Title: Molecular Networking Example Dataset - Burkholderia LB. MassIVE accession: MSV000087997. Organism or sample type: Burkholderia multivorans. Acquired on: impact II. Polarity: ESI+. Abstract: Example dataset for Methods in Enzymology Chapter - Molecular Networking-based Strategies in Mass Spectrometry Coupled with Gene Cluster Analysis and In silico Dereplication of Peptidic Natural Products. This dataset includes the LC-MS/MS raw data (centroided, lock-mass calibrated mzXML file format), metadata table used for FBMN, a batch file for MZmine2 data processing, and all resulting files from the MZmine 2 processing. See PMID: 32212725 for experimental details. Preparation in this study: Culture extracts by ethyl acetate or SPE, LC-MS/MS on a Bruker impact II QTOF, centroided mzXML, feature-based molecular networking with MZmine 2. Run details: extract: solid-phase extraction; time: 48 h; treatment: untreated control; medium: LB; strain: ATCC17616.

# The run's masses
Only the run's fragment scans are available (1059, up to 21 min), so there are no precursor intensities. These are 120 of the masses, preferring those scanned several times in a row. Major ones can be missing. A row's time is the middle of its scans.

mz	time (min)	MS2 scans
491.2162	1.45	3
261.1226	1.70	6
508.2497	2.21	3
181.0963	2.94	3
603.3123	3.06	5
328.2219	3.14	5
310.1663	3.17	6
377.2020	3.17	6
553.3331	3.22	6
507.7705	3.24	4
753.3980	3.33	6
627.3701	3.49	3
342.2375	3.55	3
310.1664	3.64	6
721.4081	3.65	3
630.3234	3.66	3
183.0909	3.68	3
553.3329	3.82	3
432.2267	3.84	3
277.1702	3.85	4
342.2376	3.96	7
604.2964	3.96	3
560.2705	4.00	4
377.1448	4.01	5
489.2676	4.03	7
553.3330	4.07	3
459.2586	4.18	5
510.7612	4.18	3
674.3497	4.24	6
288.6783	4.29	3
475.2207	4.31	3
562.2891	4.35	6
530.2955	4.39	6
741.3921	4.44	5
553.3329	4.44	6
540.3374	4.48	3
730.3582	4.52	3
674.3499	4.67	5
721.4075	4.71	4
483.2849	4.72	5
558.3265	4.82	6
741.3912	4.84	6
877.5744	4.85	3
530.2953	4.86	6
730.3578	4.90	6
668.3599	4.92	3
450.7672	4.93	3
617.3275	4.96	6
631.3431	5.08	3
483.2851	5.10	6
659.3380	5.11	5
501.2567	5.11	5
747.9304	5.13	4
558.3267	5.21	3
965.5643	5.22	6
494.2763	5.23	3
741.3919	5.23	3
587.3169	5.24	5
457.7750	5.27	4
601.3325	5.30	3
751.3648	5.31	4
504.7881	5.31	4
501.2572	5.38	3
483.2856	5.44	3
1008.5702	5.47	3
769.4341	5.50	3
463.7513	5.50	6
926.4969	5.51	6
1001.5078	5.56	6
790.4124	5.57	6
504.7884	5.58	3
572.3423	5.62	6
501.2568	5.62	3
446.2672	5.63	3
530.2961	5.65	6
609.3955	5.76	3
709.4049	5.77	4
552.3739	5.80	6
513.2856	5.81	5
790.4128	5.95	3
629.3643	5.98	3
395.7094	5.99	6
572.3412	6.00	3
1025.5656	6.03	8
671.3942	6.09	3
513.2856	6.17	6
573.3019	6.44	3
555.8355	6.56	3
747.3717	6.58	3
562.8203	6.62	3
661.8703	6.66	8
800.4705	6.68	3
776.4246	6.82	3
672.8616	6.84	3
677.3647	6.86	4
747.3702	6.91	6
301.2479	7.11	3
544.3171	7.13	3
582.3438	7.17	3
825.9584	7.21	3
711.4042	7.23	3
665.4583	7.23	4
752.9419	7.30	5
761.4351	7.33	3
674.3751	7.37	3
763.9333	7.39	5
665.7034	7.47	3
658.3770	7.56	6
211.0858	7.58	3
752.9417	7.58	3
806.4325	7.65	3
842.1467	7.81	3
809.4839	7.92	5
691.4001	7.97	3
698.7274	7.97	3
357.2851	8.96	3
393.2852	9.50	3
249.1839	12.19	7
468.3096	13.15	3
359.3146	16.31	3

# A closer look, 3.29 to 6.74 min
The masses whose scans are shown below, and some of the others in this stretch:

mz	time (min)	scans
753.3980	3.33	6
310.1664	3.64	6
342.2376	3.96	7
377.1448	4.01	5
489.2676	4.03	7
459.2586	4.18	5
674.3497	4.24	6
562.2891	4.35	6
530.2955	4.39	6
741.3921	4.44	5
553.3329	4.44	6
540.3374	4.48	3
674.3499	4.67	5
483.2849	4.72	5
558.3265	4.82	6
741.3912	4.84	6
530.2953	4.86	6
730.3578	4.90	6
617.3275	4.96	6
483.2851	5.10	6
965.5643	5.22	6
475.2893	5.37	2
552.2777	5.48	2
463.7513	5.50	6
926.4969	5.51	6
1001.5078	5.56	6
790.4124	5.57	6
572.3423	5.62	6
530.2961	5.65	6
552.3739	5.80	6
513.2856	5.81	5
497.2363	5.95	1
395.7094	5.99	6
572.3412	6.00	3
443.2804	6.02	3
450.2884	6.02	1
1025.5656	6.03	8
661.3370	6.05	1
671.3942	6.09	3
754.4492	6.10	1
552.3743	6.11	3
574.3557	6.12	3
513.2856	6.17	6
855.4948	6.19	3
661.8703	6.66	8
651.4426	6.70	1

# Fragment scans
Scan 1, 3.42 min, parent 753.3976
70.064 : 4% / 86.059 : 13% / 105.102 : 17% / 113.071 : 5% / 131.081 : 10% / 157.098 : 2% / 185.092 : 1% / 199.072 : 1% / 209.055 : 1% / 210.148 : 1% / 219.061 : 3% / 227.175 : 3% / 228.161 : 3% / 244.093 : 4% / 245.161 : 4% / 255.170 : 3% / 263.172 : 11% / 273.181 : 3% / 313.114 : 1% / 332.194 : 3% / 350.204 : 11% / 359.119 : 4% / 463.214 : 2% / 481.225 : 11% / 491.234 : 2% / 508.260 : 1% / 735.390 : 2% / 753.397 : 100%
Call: Peaks explained: 263.172 C11H19N8+, 131.081 C5H11N2O2+, 105.102 C4H13N2O+, 86.059 C4H8NO+. Formula C37H50F2N10O5 ([M+H]+), rings plus double bonds: 17. No structure assigned.

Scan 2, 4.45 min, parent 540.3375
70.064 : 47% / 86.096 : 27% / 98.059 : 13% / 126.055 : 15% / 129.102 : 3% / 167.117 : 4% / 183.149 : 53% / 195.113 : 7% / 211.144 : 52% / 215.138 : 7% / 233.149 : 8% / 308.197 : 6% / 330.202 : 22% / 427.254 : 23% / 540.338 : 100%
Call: Ion C26H46N5O7+, likely [M+H]+ of C26H45N5O7; structure open. Likely class: Polypeptides.
Possible structures for C26H45N5O7 [M+H]+ (probability): CCC(C)C(N)C(=O)N1CCCC1C(=O)N1CCCC1C(=O)NC(CC(C)C)C(=O)NC(C(=O)O)C(C)O, p=0.46; CCC(C)C(N)C(=O)N1CCCC1C(=O)N1CCCC1C(=O)NC(C(=O)NC(C(=O)O)C(C)O)C(C)CC (in silico), p=0.04; CC(C)CC(N)C(=O)N1CCCC1C(=O)N1CCCC1C(=O)NC(CC(C)C)C(=O)NC(C(=O)O)C(C)O (in silico), p=0.03; none of these, p=0.47

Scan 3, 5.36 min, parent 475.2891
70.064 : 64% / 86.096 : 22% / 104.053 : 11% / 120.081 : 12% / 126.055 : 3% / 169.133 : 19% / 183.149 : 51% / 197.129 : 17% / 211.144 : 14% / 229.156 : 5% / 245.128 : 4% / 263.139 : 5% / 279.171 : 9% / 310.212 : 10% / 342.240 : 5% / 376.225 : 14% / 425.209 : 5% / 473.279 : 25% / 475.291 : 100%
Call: Ion C25H39N4O5+, likely [M+H]+ of C25H38N4O5; structure open. Likely class: Polypeptides.
Possible structures for C25H38N4O5 [M+H]+ (probability): CC(C)CC(NC(=O)C1CCCN1C(=O)C(N)C(C)C)C(=O)NC(Cc1ccccc1)C(=O)O (in silico), p=0.09; CCC(C)C(NC(=O)C1CCCN1C(=O)C(N)C(C)C)C(=O)NC(Cc1ccccc1)C(=O)O (in silico), p=0.04; none of these, p=0.87

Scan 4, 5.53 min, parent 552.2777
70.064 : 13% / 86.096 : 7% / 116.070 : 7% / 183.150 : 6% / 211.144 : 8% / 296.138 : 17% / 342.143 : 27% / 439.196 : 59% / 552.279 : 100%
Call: Assigned ions: 296.138 C17H18N3O2+, 116.070 C5H10NO2+, 70.064 C4H8N+. Ion C27H39N5NaO6+, likely [M+Na]+ of C27H39N5O6; structure open.
Possible structures for C27H39N5O6 [M+Na]+ (probability): CCC(C)C(NC(=O)C1CCCN1C(=O)C(Cc1ccccc1)NC(=O)CNC(=O)C1CCCN1)C(=O)O (in silico), p=0.07; CCC(C)C(NC(=O)C1CCCN1C(=O)C(Cc1ccccc1)NC(=O)C1CCCN1C(=O)CN)C(=O)O, p=0.04; CC(C)CC(NC(=O)C1CCCN1C(=O)C(Cc1ccccc1)NC(=O)CNC(=O)C1CCCN1)C(=O)O (in silico), p=0.03; none of these, p=0.86

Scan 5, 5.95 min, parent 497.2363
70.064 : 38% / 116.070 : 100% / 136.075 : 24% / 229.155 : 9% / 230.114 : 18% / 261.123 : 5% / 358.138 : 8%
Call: Best ion formula, uncertain: C26H33N4O6+. May be an in-source fragment.

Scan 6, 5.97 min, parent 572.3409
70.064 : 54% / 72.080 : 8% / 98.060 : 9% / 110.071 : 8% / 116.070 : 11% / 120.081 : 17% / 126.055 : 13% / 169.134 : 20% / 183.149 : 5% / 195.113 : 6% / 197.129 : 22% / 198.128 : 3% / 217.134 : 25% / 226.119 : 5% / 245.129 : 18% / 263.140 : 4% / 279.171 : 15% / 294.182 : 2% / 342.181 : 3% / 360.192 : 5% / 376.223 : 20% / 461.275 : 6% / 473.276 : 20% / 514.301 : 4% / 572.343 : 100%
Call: Assigned product ions: 217.134 C13H17N2O+, 70.064 C4H8N+. [M+H]+ of C30H45N5O6; a weak lead is CC(C)CC(NC(=O)C(Cc1ccccc1)NC(=O)C1CCCN1C(=O)C1CCCN1C(=O)C(N)C(C)C)C(=O)O or something close to it. Likely class: Polypeptides.

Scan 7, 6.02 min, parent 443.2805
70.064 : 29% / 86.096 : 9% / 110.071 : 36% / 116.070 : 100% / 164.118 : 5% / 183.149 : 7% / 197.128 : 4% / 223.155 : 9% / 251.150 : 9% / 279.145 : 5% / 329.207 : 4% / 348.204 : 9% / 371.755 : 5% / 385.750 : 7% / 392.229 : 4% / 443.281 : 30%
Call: Low-mass fragments fit 164.118 C9H14N3+, 116.070 C5H10NO2+, 110.071 C5H8N3+, 86.096 C5H12N+, 70.064 C4H8N+. Often a marker: 110.071 (histidine immonium), 70.064 (proline immonium); isomers are possible.

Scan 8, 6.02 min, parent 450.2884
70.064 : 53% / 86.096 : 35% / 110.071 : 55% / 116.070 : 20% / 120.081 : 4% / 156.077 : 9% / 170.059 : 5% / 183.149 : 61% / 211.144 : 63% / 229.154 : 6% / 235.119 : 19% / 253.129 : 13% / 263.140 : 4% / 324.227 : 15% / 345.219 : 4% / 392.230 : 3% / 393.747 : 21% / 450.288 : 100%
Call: Low-mass fragments fit 156.077 C6H10N3O2+, 120.081 C8H10N+, 116.070 C5H10NO2+, 110.071 C5H8N3+, 86.096 C5H12N+. Often a marker: 110.071 (histidine immonium), 86.096 (leucine or isoleucine immonium); isomers are possible.

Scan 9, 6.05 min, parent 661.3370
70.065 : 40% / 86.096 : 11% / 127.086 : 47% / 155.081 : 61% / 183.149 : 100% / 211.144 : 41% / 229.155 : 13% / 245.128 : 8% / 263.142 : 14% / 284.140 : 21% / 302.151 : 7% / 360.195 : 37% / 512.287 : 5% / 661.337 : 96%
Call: Fragment formulas: 155.081 C7H11N2O2+, 127.086 C6H11N2O+, 70.065 C4H8N+. Ion C32H49N6O7S+, likely [M+H]+ of C32H48N6O7S; structure open. Likely class: Polypeptides.
Possible structures for C32H48N6O7S [M+H]+ (probability): CSCCC(NC(=O)C(CC(C)C)NC(=O)C1CCCN1C(=O)C(Cc1ccccc1)NC(=O)C1CCCN1C(=O)CN)C(=O)O (in silico), p=0.16; CCC(C)C(NC(=O)C1CCCN1C(=O)C(Cc1ccccc1)NC(=O)C1CCCN1C(=O)CN)C(=O)NC(CCSC)C(=O)O (in silico), p=0.05; none of these, p=0.79

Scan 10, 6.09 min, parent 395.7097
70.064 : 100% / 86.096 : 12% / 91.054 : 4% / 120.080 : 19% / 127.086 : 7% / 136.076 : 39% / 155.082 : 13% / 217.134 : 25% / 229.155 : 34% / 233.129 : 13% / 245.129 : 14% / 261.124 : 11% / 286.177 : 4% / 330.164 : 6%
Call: Low-mass fragments fit 136.076 C8H10NO+, 127.086 C6H11N2O+, 120.080 C8H10N+, 86.096 C5H12N+, 70.064 C4H8N+. Often a marker: 136.076 (tyrosine immonium), 120.080 (phenylalanine immonium), 70.064 (proline immonium); isomers are possible.

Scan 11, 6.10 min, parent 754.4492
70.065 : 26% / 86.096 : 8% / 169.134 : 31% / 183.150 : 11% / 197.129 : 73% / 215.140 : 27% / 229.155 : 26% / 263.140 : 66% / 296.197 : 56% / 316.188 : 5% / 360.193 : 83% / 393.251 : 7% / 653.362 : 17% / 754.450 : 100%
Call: Ion C39H60N7O8+, likely [M+H]+ of C39H59N7O8; structure open. Likely class: Polypeptides.
Possible structures for C39H59N7O8 [M+H]+ (probability): CC(C)C(N)C(=O)N1CCCC1C(=O)NC(C(=O)NC(C(=O)N1CCCC1C(=O)N1CCCC1C(=O)NC(Cc1ccccc1)C(=O)O)C(C)C)C(C)C (in silico), p=0.12; none of these, p=0.88

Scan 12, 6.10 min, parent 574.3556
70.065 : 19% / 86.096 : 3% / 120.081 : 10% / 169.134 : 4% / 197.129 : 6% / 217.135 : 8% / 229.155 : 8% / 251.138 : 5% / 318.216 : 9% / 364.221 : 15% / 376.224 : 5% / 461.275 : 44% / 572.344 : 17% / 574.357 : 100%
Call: Ion C28H49N5NaO6+, likely [M+Na]+ of C28H49N5O6; structure open.
Possible structures for C28H49N5O6 [M+Na]+ (probability): CCC(C)C(N)C(=O)N1CCCC1C(=O)NC(C(=O)N1CCCC1C(=O)NC(C(=O)O)C(C)CC)C(C)CC (in silico), p=0.09; CC(C)CC(N)C(=O)N1CCCC1C(=O)NC(CC(C)C)C(=O)N1CCCC1C(=O)NC(CC(C)C)C(=O)O, p=0.05; none of these, p=0.86

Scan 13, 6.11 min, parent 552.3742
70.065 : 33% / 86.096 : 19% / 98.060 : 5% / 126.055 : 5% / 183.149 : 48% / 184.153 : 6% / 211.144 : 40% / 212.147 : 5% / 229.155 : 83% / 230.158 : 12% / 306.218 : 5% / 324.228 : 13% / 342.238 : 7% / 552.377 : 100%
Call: Appears at about the same time as scan 12, and together they fit one molecule, C28H49N5O6, as [M+Na]+ there and [M+H]+ here. Going by this scan only: Low-mass fragments fit 126.055 C6H8NO2+, 98.060 C5H8NO+, 86.096 C5H12N+, 70.065 C4H8N+. Often a marker: 86.096 (leucine or isoleucine immonium), 70.065 (proline immonium); isomers are possible.

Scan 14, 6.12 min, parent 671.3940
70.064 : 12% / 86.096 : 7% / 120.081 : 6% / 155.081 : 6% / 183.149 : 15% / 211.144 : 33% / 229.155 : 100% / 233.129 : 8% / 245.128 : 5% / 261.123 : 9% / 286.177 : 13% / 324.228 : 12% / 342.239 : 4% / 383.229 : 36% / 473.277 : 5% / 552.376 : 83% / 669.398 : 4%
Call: Low-mass fragments fit 155.081 C7H11N2O2+, 120.081 C8H10N+, 86.096 C5H12N+.

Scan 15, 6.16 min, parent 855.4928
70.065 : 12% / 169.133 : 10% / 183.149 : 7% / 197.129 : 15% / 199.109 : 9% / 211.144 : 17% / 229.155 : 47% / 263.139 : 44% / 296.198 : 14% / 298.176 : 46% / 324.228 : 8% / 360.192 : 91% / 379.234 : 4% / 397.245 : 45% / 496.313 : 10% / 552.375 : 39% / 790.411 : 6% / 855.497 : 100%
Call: Ion C43H67N8O10+, likely [M+H]+ of C43H66N8O10; structure open. Likely class: Polypeptides.
Possible structures for C43H66N8O10 [M+H]+ (probability): CC(C)C(NC(=O)C(NC(=O)C1CCCN1C(=O)C(N)C(C)O)C(C)C)C(=O)NC(C(=O)N1CCCC1C(=O)N1CCCC1C(=O)NC(Cc1ccccc1)C(=O)O)C(C)C, p=0.46; none of these, p=0.54

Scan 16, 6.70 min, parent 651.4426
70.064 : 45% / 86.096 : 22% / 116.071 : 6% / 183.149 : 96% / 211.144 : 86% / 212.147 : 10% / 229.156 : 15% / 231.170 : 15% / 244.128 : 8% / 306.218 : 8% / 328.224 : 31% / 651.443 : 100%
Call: The ion is C33H59N6O7+.

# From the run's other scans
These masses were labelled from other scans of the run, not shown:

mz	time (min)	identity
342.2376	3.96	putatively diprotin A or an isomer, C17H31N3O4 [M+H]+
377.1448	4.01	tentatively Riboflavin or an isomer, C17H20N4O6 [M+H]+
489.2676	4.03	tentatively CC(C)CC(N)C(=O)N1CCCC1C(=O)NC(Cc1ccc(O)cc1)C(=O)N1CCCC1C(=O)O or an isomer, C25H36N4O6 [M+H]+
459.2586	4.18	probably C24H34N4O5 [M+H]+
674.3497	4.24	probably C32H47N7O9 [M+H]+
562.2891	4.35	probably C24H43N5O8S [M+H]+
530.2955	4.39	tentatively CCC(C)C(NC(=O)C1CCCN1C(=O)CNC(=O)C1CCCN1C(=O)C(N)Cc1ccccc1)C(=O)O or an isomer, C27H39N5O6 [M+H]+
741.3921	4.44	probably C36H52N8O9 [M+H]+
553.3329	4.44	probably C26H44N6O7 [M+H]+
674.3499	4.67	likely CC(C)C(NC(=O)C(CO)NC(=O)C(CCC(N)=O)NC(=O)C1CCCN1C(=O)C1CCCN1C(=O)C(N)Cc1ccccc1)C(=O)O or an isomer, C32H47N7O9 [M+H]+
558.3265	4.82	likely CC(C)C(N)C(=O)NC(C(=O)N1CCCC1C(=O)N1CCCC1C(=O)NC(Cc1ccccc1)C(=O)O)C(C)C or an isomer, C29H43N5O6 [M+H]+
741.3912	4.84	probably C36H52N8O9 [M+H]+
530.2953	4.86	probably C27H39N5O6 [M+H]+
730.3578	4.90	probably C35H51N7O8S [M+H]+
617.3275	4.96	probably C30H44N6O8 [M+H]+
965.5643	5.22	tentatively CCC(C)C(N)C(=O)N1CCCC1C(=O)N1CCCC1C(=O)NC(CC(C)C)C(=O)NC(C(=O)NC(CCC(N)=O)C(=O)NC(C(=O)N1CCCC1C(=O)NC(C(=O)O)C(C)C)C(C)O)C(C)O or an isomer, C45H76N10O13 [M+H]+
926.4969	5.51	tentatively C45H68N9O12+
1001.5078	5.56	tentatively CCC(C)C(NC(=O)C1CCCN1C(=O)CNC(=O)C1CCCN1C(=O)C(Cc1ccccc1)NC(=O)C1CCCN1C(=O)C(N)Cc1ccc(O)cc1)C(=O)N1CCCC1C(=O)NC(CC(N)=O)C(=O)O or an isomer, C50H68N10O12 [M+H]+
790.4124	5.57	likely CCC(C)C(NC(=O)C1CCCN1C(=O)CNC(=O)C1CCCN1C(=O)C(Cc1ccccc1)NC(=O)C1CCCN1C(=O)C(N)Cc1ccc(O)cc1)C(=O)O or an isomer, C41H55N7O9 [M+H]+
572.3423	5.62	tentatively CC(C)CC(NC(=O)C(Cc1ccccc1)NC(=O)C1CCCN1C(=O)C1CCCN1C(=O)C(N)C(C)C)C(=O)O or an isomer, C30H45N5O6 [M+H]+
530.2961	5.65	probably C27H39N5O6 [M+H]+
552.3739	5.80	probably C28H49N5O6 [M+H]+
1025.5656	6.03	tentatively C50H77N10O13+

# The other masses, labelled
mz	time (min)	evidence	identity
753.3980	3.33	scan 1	probably C37H50F2N10O5 [M+H]+
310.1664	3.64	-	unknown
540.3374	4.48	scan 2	probably C26H45N5O7 [M+H]+
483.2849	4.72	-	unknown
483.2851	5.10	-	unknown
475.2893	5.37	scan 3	probably C25H38N4O5 [M+H]+
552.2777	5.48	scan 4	probably C27H39N5O6 [M+Na]+
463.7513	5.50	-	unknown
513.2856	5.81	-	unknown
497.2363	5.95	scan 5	tentatively C26H33N4O6+
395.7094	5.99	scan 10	unknown
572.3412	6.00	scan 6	tentatively CC(C)CC(NC(=O)C(Cc1ccccc1)NC(=O)C1CCCN1C(=O)C1CCCN1C(=O)C(N)C(C)C)C(=O)O or an isomer, C30H45N5O6 [M+H]+
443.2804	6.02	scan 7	unknown
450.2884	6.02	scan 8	unknown
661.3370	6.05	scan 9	probably C32H48N6O7S [M+H]+
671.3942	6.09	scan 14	unknown
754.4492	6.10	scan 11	probably C39H59N7O8 [M+H]+
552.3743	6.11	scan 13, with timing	probably [M+H]+ of the molecule that gives 574.3557 (C28H49N5O6)
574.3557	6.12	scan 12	probably C28H49N5O6 [M+Na]+
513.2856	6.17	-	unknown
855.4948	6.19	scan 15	probably C43H66N8O10 [M+H]+
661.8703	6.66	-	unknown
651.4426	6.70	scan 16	C33H59N6O7+

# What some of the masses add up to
- At 6.12 min, 2 masses probably come from one molecule, C28H49N5O6: 574.3557 [M+Na]+ and 552.3743 [M+H]+.